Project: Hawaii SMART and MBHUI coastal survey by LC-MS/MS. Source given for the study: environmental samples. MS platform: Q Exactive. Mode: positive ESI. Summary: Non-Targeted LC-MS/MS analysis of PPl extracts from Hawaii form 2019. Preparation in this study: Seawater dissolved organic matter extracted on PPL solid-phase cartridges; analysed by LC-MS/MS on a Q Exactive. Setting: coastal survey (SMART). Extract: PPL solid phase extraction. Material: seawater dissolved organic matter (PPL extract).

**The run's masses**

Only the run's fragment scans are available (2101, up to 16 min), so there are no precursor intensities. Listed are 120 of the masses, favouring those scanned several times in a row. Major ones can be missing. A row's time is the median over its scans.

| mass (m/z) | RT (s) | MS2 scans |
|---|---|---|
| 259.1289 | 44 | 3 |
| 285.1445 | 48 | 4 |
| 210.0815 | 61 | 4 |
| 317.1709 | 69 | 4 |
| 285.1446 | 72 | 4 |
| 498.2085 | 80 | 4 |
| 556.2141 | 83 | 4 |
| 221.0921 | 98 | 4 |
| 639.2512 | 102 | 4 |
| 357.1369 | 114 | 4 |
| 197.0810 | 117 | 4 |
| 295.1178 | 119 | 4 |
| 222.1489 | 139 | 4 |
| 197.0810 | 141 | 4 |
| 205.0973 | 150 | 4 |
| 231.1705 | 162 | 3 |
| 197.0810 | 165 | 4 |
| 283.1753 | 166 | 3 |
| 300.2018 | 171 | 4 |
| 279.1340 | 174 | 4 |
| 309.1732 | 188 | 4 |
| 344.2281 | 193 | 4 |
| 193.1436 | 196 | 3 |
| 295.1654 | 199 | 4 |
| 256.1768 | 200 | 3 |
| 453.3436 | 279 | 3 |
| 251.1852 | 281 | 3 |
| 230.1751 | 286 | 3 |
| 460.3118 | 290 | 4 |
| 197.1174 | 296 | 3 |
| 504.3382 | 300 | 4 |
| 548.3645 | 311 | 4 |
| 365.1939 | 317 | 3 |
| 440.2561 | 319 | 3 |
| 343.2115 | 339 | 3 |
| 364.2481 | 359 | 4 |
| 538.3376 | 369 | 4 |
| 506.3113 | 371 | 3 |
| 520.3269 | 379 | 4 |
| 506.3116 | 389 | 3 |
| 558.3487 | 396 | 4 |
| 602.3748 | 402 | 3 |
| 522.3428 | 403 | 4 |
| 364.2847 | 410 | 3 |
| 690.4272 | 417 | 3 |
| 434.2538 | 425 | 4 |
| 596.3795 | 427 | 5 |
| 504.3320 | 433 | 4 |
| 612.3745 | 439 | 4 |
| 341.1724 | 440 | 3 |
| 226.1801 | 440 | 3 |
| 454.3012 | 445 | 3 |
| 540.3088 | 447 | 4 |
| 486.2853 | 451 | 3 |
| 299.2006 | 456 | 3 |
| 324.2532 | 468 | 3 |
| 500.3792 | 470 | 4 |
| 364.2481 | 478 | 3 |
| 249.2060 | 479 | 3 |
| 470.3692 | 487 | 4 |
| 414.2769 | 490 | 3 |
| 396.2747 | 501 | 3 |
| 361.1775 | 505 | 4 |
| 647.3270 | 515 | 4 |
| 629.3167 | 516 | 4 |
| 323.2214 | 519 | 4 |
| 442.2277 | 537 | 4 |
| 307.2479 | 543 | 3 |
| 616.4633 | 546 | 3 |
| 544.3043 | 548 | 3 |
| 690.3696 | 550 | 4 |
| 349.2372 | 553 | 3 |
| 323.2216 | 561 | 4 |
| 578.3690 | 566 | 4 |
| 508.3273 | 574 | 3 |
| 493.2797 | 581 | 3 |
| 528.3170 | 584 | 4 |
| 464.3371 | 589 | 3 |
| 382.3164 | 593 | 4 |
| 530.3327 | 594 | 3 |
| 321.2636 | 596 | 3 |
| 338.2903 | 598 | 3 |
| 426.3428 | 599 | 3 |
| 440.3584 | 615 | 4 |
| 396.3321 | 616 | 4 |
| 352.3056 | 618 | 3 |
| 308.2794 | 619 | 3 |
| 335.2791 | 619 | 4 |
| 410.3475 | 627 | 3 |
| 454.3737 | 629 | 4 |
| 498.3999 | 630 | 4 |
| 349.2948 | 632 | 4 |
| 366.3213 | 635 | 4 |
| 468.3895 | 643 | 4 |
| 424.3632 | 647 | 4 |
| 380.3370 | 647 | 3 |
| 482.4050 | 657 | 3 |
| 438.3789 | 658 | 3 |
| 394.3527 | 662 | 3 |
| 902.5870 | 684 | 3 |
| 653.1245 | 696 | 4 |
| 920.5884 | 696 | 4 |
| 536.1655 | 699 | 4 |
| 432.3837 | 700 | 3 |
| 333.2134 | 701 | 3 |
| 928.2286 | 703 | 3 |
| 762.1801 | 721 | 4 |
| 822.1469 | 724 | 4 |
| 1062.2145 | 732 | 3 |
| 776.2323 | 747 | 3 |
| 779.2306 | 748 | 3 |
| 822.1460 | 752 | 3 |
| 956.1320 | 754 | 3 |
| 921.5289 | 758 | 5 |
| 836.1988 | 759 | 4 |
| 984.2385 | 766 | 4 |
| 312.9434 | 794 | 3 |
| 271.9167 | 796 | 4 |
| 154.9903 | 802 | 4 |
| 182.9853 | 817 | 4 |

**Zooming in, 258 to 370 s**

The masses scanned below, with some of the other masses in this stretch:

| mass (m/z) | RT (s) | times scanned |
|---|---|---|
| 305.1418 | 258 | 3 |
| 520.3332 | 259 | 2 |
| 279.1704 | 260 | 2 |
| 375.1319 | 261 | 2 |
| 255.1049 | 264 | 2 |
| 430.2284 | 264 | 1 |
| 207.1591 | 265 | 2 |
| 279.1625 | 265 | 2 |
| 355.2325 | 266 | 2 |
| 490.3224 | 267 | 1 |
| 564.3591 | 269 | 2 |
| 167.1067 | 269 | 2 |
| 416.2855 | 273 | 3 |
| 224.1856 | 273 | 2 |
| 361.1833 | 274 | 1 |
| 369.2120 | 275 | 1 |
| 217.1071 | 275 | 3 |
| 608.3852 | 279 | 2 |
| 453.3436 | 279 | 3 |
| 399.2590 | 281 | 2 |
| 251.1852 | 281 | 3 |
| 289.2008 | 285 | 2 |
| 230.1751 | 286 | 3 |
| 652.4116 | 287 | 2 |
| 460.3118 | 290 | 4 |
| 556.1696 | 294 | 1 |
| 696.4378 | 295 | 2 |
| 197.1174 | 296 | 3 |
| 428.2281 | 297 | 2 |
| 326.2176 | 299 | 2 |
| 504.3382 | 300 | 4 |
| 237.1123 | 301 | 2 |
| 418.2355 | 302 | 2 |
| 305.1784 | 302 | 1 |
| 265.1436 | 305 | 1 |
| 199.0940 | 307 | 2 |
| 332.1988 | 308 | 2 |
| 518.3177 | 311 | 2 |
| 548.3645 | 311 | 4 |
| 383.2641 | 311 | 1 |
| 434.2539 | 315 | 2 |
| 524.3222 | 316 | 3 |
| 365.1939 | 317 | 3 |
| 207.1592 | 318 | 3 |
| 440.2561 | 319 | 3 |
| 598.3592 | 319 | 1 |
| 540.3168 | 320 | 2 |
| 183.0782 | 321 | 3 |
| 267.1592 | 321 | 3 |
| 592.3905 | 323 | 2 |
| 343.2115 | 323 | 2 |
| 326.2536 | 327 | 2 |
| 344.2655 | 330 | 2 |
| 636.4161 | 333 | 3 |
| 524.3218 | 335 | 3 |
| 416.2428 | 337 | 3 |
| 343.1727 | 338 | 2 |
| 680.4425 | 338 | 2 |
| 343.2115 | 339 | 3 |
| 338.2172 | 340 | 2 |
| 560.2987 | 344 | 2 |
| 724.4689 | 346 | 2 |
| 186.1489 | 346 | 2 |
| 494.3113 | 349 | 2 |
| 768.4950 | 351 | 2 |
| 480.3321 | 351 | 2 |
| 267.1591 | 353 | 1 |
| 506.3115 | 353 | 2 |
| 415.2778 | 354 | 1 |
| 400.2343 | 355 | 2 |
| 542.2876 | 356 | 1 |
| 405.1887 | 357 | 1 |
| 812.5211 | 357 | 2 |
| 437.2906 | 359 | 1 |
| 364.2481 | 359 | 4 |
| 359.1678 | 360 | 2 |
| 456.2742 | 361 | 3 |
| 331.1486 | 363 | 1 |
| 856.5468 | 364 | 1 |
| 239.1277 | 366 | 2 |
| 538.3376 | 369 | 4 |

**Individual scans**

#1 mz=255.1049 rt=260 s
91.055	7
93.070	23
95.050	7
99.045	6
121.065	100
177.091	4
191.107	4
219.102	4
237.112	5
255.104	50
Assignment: Ranked ion formulas (unconfirmed): C13H19O3S+, score 0.76. Under C13H19O3S+: assigned product ions: 191.107 C12H15O2+, 177.091 C11H13O2+, 121.065 C8H9O+, 99.045 C5H7O2+, 95.050 C6H7O+, 93.070 C7H9+, 91.055 C7H7+.

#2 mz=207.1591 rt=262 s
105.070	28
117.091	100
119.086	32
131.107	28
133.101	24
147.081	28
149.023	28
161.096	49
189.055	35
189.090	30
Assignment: Ion formula C10H23O4+; adduct and structure open. This scan alone may not settle the call.

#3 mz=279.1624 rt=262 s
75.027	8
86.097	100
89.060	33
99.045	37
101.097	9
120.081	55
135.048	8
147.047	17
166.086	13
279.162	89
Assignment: Fragments with one fitting formula: 120.081 C8H10N+, 101.097 C6H13O+, 89.060 C4H9O2+, 86.097 C5H12N+.

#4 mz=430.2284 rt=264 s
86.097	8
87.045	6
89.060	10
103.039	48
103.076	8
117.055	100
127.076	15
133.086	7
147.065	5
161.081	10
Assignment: Likely COC(=O)COCCOCCOCCOCCOCCOCCOCC(=O)O (C17H32O11, [M+NH4]+).
Possible structures for C17H32O11 [M+NH4]+ (probability): COC(=O)COCCOCCOCCOCCOCCOCCOCC(=O)O, p=0.73; not listed, p=0.27
Peak assignments: 87.045 C4H7O2+; 89.060 C4H9O2+; 103.039 C4H7O3+; 103.076 C5H11O2+; 117.055 C5H9O3+ (piece *CCOCC(=O)OC); 127.076 C7H11O2+; 133.086 C6H13O3+; 147.065 C6H11O4+; 161.081 C7H13O4+ (piece *CCOCCOCC(=O)OC)

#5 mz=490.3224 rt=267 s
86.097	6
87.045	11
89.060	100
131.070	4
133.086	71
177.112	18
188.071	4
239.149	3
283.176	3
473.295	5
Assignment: Likely COCCOCCOCCOCCOCCOCCOCCOCCOCCOCCO (C21H44O11, [M+NH4]+).
Possible structures for C21H44O11 [M+NH4]+ (probability): COCCOCCOCCOCCOCCOCCOCCOCCOCCOCCO, p=0.71; not listed, p=0.29
Peak assignments: 87.045 C4H7O2+; 89.060 C4H9O2+; 131.070 C6H11O3+; 133.086 C6H13O3+; 177.112 C8H17O4+

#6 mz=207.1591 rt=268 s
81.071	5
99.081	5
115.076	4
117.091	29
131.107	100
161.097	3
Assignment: Ion formula C10H23O4+; adduct and structure open. Likely class: Organooxygen compounds.
Peak assignments: 81.071 C6H9+; 99.081 C6H11O+; 117.091 C6H13O2+; 131.107 C7H15O2+

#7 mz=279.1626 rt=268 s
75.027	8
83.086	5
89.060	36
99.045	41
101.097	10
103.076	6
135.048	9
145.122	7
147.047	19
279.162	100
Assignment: Best formula C13H26O4S as [M+H]+; not identified further.
Peak assignments: 75.027 C3H7S+; 83.086 C6H11+; 89.060 C4H9O2+; 99.045 C5H7O2+; 101.097 C6H13O+; 103.076 C5H11O2+; 135.048 C5H11O2S+; 145.122 C8H17O2+; 147.047 C6H11O2S+; 279.162 C13H27O4S+ precursor

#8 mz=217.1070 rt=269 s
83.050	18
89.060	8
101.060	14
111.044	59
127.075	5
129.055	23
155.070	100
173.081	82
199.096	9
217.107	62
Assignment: Tentatively Lactone G (AA-DEG), O=C1CCCCC(=O)OCCOCCO1 (C10H16O5, [M+H]+).
Possible structures for C10H16O5 [M+H]+ (probability): Lactone G (AA-DEG), O=C1CCCCC(=O)OCCOCCO1, p=0.62; not listed, p=0.38
Peak assignments: 83.050 C5H7O+; 89.060 C4H9O2+; 101.060 C5H9O2+; 111.044 C6H7O2+; 127.075 C7H11O2+; 129.055 C6H9O3+; 155.070 C8H11O3+; 173.081 C8H13O4+; 199.096 C10H15O4+; 217.107 C10H17O5+ precursor

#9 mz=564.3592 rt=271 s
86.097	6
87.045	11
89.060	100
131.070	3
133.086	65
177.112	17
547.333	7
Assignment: Ion formula C24H54NO13+; adduct and structure open.
Peak assignments: 87.045 C4H7O2+; 89.060 C4H9O2+; 133.086 C6H13O3+; 177.112 C8H17O4+; 547.333 C24H51O13+

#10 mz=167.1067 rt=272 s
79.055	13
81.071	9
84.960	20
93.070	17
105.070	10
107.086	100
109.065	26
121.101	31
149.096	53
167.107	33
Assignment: Ion formula C10H15O2+; adduct and structure open.
Peak assignments: 79.055 C6H7+; 81.071 C6H9+; 93.070 C7H9+; 105.070 C8H9+; 107.086 C8H11+; 109.065 C7H9O+; 121.101 C9H13+; 149.096 C10H13O+; 167.107 C10H15O2+ precursor

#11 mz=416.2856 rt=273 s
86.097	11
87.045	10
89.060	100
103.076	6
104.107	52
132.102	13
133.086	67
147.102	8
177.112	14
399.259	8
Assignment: Ion formula C18H42NO9+; adduct and structure open.
Peak assignments: 87.045 C4H7O2+; 89.060 C4H9O2+; 103.076 C5H11O2+; 133.086 C6H13O3+; 147.102 C7H15O3+; 177.112 C8H17O4+; 399.259 C18H39O9+

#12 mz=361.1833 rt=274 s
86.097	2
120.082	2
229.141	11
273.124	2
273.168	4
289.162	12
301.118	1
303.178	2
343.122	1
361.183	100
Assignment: Precursor loses C5H8O4 to 229.141. Fragments with one fitting formula: 86.097 C5H12N+.

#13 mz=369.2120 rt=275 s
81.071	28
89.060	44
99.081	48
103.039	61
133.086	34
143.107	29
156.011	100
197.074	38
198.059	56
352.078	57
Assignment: Fragments with one fitting formula: 143.107 C8H15O2+, 133.086 C6H13O3+, 103.039 C4H7O3+, 99.081 C6H11O+, 89.060 C4H9O2+, 81.071 C6H9+.

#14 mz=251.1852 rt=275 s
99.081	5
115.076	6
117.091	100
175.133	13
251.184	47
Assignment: C12H27O5+; most likely C12H26O5 as [M+H]+. No structure assigned. Likely class: Organooxygen compounds.
Possible structures for C12H26O5 [M+H]+ (probability): CC(O)COCC(C)OC(C)COCC(C)O, p=0.29; Tetrapropylene glycol, CC(O)COC(C)COC(C)COC(C)CO, p=0.18; CC(O)COC(C)COCC(C)OCC(C)O, p=0.17; 1-[2-[2-(2-hydroxypropoxy)propoxy]propoxy]propan-2-ol, CC(O)COCC(C)OCC(C)OCC(C)O, p=0.09; 3-[3-[3-(3-hydroxypropoxy)propoxy]propoxy]propan-1-ol, OCCCOCCCOCCCOCCCO, p=0.09; not listed, p=0.18
Peak assignments: 99.081 C6H11O+; 115.076 C6H11O2+; 117.091 C6H13O2+; 175.133 C9H19O3+; 251.184 C12H27O5+ precursor

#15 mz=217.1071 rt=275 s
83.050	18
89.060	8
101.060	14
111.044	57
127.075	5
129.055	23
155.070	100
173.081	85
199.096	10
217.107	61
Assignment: Ion formula C10H17O5+; adduct and structure open.
Peak assignments: 83.050 C5H7O+; 89.060 C4H9O2+; 101.060 C5H9O2+; 111.044 C6H7O2+; 127.075 C7H11O2+; 129.055 C6H9O3+; 155.070 C8H11O3+; 173.081 C8H13O4+; 199.096 C10H15O4+; 217.107 C10H17O5+ precursor

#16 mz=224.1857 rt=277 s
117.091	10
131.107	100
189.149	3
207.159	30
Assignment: C10H26NO4+; most likely C10H22O4 as [M+NH4]+. No structure assigned.
Possible structures for C10H22O4 [M+NH4]+ (probability): COCC(C)OCC(C)OCC(C)O, p=0.08; 3-[3-(3-methoxypropoxy)propoxy]propan-1-ol, COCCCOCCCOCCCO, p=0.07; 1-[1-(2-methoxypropoxy)propan-2-yloxy]propan-2-ol, COC(C)COCC(C)OCC(C)O, p=0.07; 1-[2-(2-methoxypropoxy)propoxy]propan-2-ol, COC(C)COC(C)COCC(C)O, p=0.03; not listed, p=0.75
Peak assignments: 117.091 C6H13O2+; 131.107 C7H15O2+; 207.159 C10H23O4+

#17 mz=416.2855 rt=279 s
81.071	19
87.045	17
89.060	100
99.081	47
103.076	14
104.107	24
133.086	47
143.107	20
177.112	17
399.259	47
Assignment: Ion formula C18H42NO9+; adduct and structure open.
Peak assignments: 81.071 C6H9+; 87.045 C4H7O2+; 89.060 C4H9O2+; 99.081 C6H11O+; 103.076 C5H11O2+; 133.086 C6H13O3+; 143.107 C8H15O2+; 177.112 C8H17O4+; 399.259 C18H39O9+

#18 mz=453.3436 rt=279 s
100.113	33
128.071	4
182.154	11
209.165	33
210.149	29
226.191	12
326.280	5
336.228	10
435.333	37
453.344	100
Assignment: Ion formula C24H45N4O4+; adduct and structure open.
Peak assignments: 100.113 C6H14N+; 128.071 C6H10NO2+; 182.154 C11H20NO+; 209.165 C12H21N2O+; 210.149 C12H20NO2+; 226.191 C12H24N3O+; 326.280 C18H36N3O2+; 336.228 C18H30N3O3+; 435.333 C24H43N4O3+; 453.344 C24H45N4O4+ precursor

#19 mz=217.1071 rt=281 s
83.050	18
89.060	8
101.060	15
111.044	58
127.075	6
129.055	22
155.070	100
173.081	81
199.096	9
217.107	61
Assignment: Ion formula C10H17O5+; adduct and structure open.
Peak assignments: 83.050 C5H7O+; 89.060 C4H9O2+; 101.060 C5H9O2+; 111.044 C6H7O2+; 127.075 C7H11O2+; 129.055 C6H9O3+; 155.070 C8H11O3+; 173.081 C8H13O4+; 199.096 C10H15O4+; 217.107 C10H17O5+ precursor

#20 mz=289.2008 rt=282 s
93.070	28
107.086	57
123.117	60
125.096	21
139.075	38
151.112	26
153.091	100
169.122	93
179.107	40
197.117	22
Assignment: C15H29O5+; most likely C15H28O5 as [M+H]+. No structure assigned.
Peak assignments: 93.070 C7H9+; 107.086 C8H11+; 123.117 C9H15+; 125.096 C8H13O+; 139.075 C8H11O2+; 151.112 C10H15O+; 153.091 C9H13O2+; 169.122 C10H17O2+

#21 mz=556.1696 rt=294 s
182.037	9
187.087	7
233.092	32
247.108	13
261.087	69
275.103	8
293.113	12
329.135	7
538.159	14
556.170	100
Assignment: No confident match or formula.

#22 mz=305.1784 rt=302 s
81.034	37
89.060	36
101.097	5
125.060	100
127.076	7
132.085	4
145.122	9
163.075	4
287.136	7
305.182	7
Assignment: Fragments with one fitting formula: 145.122 C8H17O2+, 127.076 C7H11O2+, 89.060 C4H9O2+.

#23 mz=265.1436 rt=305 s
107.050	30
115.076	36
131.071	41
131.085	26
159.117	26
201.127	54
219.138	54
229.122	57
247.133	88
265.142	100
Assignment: Precursor loses H2O to 247.133, 2 H2O to 229.122, CH2O2 to 219.138, CH2O2 + H2O to 201.127. Ranked ion formulas (unconfirmed): C15H21O4+, score 0.95. Under C15H21O4+: fragments: 247.133 C15H19O3+, 229.122 C15H17O2+, 219.138 C14H19O2+, 201.127 C14H17O+, 159.117 C12H15+, 131.085 C10H11+, 131.071 C6H11O3+, 115.076 C6H11O2+, 107.050 C7H7O+. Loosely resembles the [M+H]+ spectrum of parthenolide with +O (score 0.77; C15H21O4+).

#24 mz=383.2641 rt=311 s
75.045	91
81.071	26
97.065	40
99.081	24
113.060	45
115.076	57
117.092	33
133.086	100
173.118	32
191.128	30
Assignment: C18H39O8+; most likely C18H38O8 as [M+H]+. No structure assigned.
Peak assignments: 75.045 C3H7O2+; 81.071 C6H9+; 97.065 C6H9O+; 99.081 C6H11O+; 113.060 C6H9O2+; 115.076 C6H11O2+; 117.092 C6H13O2+; 133.086 C6H13O3+; 173.118 C9H17O3+; 191.128 C9H19O4+

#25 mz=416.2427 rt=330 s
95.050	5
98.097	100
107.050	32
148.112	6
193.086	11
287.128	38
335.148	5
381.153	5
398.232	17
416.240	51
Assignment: Precursor loses H2O to 398.232. Fragments with one fitting formula: 148.112 C10H14N+, 107.050 C7H7O+, 98.097 C6H12N+.

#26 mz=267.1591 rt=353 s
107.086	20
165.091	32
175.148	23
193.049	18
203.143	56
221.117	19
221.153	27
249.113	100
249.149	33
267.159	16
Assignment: Ion formula C15H23O4+; adduct and structure open.
Peak assignments: 107.086 C8H11+; 165.091 C10H13O2+; 175.148 C13H19+; 203.143 C14H19O+; 221.117 C13H17O3+; 221.153 C14H21O2+; 249.149 C15H21O3+; 267.159 C15H23O4+ precursor

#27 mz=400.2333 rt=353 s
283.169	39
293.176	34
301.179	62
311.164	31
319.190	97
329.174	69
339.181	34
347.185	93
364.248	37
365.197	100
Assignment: Precursor loses H2O + NH3 to 365.197.

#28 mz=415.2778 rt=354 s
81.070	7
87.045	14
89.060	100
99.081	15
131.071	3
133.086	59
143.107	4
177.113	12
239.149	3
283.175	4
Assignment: Fragments with one fitting formula: 133.086 C6H13O3+, 99.081 C6H11O+, 89.060 C4H9O2+, 87.045 C4H7O2+, 81.070 C6H9+.

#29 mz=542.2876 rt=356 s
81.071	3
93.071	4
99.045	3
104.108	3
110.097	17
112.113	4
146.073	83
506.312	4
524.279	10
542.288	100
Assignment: Precursor loses H2O to 524.279. Fragments with one fitting formula: 110.097 C7H12N+. Ranked ion formulas (unconfirmed): C28H45ClNO7+, score 0.09.

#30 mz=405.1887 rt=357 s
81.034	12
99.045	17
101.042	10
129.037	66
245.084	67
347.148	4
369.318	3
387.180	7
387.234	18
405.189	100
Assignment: Ion formula C20H30NaO7+; adduct and structure open. This ion alone may not settle the call.

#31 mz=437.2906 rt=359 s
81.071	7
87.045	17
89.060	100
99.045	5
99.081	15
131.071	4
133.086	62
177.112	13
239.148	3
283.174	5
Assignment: Ranked ion formulas (unconfirmed): C25H41O6+, score 0.54. Under C25H41O6+: peaks explained: 99.081 C6H11O+, 99.045 C5H7O2+, 87.045 C4H7O2+, 81.071 C6H9+.

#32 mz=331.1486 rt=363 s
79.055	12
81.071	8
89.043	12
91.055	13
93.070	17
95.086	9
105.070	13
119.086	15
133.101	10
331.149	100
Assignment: Fragments with one fitting formula: 133.101 C10H13+, 119.086 C9H11+, 105.070 C8H9+, 95.086 C7H11+, 93.070 C7H9+, 91.055 C7H7+, 81.071 C6H9+, 79.055 C6H7+.

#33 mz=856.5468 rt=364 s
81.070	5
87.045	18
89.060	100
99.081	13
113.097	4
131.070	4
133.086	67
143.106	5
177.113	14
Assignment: Ion formula probably C38H82NO19+.
Possible structures for C38H78O19 [M+NH4]+ (probability): CCC(CO)(COCCOCCOCCOCCOCCOCCOCCOCCO)COCCOCCOCCOCCOCCOCCOCCOCCO (in silico), p=0.08; OCCOCCOCCOCCOCCOCCOCCOCCOCCCCOCCOCCOCCOCCOCCOCCOCCOCCOCCO, p=0.04; not listed, p=0.88
Peak assignments: 81.070 C6H9+; 87.045 C4H7O2+; 89.060 C4H9O2+; 99.081 C6H11O+; 113.097 C7H13O+; 131.070 C6H11O3+; 133.086 C6H13O3+; 143.106 C8H15O2+; 177.113 C8H17O4+

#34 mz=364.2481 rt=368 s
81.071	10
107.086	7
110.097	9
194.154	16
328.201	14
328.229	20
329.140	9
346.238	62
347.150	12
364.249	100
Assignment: Ion formula C21H34NO4+; adduct and structure open.
Peak assignments: 81.071 C6H9+; 107.086 C8H11+; 110.097 C7H12N+; 194.154 C12H20NO+; 328.229 C21H30NO2+; 346.238 C21H32NO3+; 364.249 C21H34NO4+ precursor

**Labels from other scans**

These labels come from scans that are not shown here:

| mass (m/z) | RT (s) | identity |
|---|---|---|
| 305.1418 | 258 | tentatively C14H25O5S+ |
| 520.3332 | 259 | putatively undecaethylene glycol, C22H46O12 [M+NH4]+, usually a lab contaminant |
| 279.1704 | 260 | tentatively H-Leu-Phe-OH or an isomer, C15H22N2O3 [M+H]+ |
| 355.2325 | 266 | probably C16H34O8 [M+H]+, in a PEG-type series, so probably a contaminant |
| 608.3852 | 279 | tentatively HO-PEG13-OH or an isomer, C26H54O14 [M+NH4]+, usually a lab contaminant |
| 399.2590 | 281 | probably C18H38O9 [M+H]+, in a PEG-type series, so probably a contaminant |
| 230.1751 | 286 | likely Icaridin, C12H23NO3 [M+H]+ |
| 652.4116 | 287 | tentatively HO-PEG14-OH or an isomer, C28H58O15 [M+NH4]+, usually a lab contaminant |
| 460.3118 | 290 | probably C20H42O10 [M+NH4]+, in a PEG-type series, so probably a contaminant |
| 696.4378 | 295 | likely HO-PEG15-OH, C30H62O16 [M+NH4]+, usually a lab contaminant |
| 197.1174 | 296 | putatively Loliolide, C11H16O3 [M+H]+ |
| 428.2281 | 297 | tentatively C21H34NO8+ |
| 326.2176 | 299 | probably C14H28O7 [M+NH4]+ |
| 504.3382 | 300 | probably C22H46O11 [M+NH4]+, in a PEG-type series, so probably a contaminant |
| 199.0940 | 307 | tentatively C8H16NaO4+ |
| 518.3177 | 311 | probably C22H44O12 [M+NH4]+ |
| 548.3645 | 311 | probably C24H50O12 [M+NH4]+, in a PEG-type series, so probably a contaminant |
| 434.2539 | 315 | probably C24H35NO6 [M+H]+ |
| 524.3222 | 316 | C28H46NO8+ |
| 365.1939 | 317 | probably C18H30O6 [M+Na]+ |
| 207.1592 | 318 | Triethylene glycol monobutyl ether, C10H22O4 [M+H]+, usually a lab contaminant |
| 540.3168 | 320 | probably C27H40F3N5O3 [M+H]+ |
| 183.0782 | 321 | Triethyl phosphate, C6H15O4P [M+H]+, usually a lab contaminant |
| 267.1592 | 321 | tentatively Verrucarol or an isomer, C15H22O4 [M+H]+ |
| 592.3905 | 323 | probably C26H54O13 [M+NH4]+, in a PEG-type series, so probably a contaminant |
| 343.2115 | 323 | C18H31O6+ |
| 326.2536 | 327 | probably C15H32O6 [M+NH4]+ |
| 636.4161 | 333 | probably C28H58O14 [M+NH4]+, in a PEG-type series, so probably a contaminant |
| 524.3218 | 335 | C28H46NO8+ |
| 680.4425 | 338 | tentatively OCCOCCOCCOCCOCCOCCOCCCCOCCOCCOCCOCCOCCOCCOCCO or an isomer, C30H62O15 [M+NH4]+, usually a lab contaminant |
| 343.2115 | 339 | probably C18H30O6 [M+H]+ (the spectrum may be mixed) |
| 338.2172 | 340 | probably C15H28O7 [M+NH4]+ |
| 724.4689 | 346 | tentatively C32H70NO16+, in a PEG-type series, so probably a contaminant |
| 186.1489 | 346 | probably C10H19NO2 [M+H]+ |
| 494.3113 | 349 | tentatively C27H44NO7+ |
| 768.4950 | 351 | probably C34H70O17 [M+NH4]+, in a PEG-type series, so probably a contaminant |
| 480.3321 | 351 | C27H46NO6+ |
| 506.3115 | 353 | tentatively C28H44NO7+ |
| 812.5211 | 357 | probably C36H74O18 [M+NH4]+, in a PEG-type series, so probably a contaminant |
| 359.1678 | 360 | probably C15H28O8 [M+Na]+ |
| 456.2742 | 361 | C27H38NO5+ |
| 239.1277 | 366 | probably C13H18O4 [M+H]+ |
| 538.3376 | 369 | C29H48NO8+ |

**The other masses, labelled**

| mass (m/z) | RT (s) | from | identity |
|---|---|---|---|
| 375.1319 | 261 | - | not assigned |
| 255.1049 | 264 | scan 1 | not assigned |
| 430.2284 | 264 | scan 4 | likely COC(=O)COCCOCCOCCOCCOCCOCCOCC(=O)O, C17H32O11 [M+NH4]+, usually a lab contaminant |
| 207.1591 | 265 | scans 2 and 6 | probably C10H23O4+ |
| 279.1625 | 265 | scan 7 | probably C13H26O4S [M+H]+ |
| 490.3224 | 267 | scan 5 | likely COCCOCCOCCOCCOCCOCCOCCOCCOCCOCCO, C21H44O11 [M+NH4]+, usually a lab contaminant |
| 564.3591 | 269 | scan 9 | C24H54NO13+, in a PEG-type series, so probably a contaminant |
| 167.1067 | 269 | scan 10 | C10H15O2+ |
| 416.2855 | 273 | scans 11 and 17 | C18H42NO9+, in a PEG-type series, so probably a contaminant |
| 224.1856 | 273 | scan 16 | probably C10H22O4 [M+NH4]+ |
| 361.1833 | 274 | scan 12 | not assigned |
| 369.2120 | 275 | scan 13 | not assigned |
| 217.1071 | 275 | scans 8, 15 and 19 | tentatively Lactone G (AA-DEG), C10H16O5 [M+H]+, usually a lab contaminant |
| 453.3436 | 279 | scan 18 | C24H45N4O4+ |
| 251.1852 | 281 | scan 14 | probably C12H26O5 [M+H]+ |
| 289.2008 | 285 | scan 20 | probably C15H28O5 [M+H]+ |
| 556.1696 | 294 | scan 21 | not assigned |
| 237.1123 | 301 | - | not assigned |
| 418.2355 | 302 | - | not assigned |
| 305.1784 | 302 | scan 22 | not assigned |
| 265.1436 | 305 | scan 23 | not assigned |
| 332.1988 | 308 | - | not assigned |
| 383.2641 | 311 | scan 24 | probably C18H38O8 [M+H]+ |
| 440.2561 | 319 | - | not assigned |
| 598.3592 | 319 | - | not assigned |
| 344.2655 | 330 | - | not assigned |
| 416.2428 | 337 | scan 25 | not assigned |
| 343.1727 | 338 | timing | probably [M+Na]+ of the molecule that gives 338.2172 (C15H28O7) |
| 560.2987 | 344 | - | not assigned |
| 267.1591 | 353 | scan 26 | C15H23O4+ |
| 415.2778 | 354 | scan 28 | not assigned |
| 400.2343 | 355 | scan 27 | not assigned |
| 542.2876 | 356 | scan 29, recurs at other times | not assigned (perhaps background, or a peak's tail) |
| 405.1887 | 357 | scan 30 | probably C20H30NaO7+ |
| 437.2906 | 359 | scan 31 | not assigned |
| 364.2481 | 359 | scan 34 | C21H34NO4+ |
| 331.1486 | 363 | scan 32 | not assigned |
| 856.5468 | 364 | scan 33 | tentatively C38H82NO19+, in a PEG-type series, so probably a contaminant |

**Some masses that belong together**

- At 340 s, 2 masses probably come from one molecule, C15H28O7: 338.2172 [M+NH4]+ and 343.1727 [M+Na]+.